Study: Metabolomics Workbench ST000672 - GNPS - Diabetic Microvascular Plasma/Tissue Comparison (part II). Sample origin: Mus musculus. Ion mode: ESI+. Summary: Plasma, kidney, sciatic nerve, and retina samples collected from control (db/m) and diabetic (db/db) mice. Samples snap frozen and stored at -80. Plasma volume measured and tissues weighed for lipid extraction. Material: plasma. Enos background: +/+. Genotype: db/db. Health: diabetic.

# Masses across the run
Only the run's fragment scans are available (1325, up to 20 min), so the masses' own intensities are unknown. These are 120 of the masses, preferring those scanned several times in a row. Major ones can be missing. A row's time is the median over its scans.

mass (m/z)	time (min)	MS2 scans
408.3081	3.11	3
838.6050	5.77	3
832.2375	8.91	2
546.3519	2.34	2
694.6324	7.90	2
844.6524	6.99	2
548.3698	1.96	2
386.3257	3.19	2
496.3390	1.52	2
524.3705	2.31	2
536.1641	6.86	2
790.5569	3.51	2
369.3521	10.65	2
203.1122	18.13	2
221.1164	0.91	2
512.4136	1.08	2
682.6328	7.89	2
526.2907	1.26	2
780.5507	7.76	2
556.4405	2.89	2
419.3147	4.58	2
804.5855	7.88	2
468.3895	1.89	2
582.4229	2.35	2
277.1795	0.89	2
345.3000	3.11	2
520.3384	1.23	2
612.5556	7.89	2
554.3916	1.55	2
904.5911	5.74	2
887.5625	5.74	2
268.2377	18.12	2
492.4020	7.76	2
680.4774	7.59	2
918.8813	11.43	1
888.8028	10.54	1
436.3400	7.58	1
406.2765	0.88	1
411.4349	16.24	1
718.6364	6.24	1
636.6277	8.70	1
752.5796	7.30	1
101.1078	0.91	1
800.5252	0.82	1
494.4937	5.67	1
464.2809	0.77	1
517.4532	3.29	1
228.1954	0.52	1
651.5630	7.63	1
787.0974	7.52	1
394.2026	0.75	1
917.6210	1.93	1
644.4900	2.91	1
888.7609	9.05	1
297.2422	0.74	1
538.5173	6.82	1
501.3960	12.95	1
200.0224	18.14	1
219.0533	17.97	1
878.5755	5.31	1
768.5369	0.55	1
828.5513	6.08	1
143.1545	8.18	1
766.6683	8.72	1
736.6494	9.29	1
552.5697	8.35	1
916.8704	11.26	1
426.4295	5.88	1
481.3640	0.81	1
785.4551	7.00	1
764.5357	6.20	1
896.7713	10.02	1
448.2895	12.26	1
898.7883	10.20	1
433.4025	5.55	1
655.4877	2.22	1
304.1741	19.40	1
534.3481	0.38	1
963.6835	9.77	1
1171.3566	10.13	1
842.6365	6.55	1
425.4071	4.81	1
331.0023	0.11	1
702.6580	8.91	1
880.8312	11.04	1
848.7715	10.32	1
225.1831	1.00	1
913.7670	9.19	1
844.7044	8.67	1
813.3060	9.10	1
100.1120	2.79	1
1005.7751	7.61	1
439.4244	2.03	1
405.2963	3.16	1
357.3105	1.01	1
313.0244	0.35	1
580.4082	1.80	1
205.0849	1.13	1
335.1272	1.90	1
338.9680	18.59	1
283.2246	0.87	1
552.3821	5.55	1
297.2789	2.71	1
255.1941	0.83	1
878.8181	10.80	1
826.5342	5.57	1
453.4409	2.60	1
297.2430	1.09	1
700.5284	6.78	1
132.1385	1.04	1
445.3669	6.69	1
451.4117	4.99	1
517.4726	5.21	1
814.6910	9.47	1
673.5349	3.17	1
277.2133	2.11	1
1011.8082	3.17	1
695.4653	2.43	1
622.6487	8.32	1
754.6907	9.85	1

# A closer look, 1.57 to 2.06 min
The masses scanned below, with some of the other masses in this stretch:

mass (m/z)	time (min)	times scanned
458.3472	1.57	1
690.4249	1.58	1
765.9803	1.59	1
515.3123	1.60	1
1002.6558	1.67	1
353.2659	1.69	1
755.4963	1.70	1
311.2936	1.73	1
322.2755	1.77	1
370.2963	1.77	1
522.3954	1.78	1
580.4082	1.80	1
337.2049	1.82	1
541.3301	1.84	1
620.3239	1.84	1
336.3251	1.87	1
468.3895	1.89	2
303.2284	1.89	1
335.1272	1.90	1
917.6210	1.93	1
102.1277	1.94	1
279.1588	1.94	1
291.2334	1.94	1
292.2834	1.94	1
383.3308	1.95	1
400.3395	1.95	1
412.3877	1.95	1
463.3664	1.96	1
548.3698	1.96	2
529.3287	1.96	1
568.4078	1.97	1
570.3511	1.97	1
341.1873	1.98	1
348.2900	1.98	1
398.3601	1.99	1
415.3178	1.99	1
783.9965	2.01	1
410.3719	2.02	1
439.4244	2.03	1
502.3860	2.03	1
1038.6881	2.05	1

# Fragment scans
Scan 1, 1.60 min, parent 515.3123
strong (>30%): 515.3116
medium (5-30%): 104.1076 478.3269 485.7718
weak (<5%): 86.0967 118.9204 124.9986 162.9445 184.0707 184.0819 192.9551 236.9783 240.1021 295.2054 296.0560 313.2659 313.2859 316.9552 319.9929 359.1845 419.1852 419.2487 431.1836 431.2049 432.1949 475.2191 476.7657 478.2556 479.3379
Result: Low-mass fragments fit 104.1076 C5H14NO+, 86.0967 C5H12N+. No formula scored well. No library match.

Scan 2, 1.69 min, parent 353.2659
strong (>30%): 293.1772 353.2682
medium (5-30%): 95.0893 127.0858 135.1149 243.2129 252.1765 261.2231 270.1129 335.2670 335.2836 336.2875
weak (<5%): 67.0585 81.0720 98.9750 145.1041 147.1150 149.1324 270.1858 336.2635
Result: Tentative composition C21H37O4+. This spectrum alone may not be enough to confirm it.

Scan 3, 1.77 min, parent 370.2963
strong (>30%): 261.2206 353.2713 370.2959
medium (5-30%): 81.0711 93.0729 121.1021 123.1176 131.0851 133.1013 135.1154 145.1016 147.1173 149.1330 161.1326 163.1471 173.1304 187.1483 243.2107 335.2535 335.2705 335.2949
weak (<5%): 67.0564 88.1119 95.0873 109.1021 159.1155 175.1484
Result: Neutral losses: NH3 to 353.2713. Fragments: 353.2713 C21H37O4+, 261.2206 C18H29O+, 243.2107 C18H27+, 149.1330 C11H17+. Ion C21H40NO4+, likely [M+NH4]+ of C21H36O4; structure open. (p = 0.97)

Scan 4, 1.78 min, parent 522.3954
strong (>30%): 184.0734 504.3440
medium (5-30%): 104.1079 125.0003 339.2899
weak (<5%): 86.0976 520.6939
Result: Assigned ions: 184.0734 C5H15NO4P+, 104.1079 C5H14NO+. Tentatively the lipid LPC O-19:1 (C27H56NO6P, [M+H]+). (p = 0.72)

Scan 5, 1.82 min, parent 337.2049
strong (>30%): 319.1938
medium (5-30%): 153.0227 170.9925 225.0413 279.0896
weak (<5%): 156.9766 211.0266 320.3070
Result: Neutral losses: H2O to 319.1938. Ranked ion formulas (unconfirmed): C16H33O5S+, score 0.09. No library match.

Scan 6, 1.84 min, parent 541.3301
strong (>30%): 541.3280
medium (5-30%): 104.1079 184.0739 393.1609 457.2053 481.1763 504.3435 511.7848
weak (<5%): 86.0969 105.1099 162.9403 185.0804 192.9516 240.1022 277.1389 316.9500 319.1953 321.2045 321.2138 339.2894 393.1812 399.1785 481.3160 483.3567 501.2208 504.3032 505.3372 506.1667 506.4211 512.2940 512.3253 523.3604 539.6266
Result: Low-mass fragments fit 104.1079 C5H14NO+, 86.0969 C5H12N+. No formula scored well. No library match.

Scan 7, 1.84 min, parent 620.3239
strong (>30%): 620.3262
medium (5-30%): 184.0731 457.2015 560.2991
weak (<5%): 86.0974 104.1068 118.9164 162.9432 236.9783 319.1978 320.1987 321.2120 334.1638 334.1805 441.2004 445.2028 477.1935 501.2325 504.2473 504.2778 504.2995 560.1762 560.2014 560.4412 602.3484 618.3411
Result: Low-mass fragments fit 104.1068 C5H14NO+, 86.0974 C5H12N+. No formula scored well. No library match.

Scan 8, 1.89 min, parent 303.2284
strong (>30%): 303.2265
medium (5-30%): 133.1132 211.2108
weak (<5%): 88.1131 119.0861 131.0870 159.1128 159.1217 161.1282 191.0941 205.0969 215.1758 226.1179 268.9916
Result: Low-mass fragments fit 88.1131 C5H14N+. No formula scored well. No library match.

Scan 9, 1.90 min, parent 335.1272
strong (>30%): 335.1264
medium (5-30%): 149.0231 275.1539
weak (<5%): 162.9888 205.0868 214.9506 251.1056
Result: Peaks explained: 251.1056 C17H15O2+, 205.0868 C12H13O3+, 149.0231 C8H5O3+. Tentative composition C21H19O4+. (p = 0.69)

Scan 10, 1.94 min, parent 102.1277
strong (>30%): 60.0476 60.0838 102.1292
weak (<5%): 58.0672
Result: Tentative composition C6H16N+.

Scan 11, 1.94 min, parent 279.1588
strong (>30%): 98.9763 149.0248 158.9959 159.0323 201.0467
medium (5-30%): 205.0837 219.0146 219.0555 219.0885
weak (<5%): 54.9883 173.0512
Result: Probably not a sample metabolite as such: calcium adduct ion, CaC10H27N2O4+. (p = 0.73)

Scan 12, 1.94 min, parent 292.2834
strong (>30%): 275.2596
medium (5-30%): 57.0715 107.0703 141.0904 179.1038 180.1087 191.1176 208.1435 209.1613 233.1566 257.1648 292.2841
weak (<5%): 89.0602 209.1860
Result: Neutral losses: NH3 to 275.2596. Low-mass fragments fit 107.0703 C4H11O3+. No formula scored well. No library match.

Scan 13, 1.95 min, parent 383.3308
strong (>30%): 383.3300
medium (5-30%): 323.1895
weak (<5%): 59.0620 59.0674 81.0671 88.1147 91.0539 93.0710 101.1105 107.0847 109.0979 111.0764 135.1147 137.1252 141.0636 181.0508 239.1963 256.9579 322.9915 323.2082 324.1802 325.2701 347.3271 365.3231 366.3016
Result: Neutral losses: H2O to 365.3231. Low-mass fragments fit 93.0710 C7H9+. No formula scored well. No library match.

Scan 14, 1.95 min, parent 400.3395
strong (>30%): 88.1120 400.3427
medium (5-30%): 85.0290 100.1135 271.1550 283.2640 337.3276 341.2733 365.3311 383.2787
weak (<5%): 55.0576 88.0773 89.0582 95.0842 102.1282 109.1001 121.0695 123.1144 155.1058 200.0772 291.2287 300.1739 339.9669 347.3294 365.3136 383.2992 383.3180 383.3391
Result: Low-mass fragments fit 100.1135 C6H14N+, 88.1120 C5H14N+, 88.0773 C4H10NO+, 85.0290 C4H5O2+. No formula scored well. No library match.

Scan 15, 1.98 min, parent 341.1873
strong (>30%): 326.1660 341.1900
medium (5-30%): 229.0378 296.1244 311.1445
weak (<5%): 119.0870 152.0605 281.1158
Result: Tentative composition C20H30KO2+. Another ion of the same compound would help confirm this. (p = 0.62)

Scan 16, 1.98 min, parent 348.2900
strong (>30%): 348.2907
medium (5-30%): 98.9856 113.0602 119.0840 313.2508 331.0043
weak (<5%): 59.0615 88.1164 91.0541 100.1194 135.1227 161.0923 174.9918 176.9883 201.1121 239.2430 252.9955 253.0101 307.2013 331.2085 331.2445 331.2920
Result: Tentative composition C22H38NO2+. A better scan would help confirm this.

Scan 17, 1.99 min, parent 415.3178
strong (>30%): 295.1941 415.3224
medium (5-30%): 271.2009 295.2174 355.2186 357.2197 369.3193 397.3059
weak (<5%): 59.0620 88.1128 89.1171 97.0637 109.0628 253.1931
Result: Neutral losses: H2O to 397.3059. Tentative composition C27H43O3+. This spectrum alone may not be enough to confirm it.

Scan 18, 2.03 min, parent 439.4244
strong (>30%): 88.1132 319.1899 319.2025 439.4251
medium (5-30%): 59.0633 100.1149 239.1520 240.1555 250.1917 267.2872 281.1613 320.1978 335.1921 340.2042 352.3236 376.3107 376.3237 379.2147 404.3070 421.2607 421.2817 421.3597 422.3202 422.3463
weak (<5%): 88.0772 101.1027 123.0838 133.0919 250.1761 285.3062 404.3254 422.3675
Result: Low-mass fragments fit 88.1132 C5H14N+, 88.0772 C4H10NO+. No formula scored well. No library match.

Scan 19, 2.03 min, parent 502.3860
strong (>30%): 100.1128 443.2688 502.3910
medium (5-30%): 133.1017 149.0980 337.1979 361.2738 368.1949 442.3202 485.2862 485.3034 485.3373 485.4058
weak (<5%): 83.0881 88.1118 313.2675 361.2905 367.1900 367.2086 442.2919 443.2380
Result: Low-mass fragments fit 133.1017 C10H13+, 100.1128 C6H14N+. No formula scored well. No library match.

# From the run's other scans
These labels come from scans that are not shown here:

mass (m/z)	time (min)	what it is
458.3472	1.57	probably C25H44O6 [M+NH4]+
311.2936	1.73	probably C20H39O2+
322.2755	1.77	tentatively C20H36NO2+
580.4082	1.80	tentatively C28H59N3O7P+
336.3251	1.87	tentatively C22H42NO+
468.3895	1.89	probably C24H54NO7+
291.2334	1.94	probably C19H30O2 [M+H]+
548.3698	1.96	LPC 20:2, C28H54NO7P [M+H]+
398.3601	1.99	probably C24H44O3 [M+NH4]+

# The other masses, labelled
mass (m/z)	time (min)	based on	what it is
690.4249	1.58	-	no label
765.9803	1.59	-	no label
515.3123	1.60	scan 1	no label
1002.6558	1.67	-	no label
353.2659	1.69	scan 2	tentatively C21H37O4+
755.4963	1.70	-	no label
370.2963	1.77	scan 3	probably C21H36O4 [M+NH4]+
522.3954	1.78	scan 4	tentatively LPC O-19:1, C27H56NO6P [M+H]+
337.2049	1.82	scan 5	no label
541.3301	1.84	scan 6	no label
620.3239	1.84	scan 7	no label
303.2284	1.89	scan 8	no label
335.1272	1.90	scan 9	tentatively C21H19O4+
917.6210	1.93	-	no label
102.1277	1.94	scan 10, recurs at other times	tentatively C6H16N+ (perhaps background, or a peak's tail)
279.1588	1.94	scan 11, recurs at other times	probably a calcium adduct ion (perhaps background, or a peak's tail)
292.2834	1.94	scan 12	no label
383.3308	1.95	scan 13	no label
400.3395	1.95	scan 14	no label
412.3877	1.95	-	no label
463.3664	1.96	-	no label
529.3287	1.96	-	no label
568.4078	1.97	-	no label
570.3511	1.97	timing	probably [M+Na]+ of the molecule that gives 548.3698 (LPC 20:2)
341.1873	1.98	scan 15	tentatively C20H30KO2+
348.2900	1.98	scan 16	tentatively C22H38NO2+
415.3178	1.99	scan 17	tentatively C27H43O3+
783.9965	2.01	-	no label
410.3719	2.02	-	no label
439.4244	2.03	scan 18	no label
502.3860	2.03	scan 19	no label
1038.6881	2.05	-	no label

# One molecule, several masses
- At 1.96 min, 2 masses probably come from one molecule, LPC 20:2 (C28H54NO7P): 548.3698 [M+H]+ and 570.3511 [M+Na]+.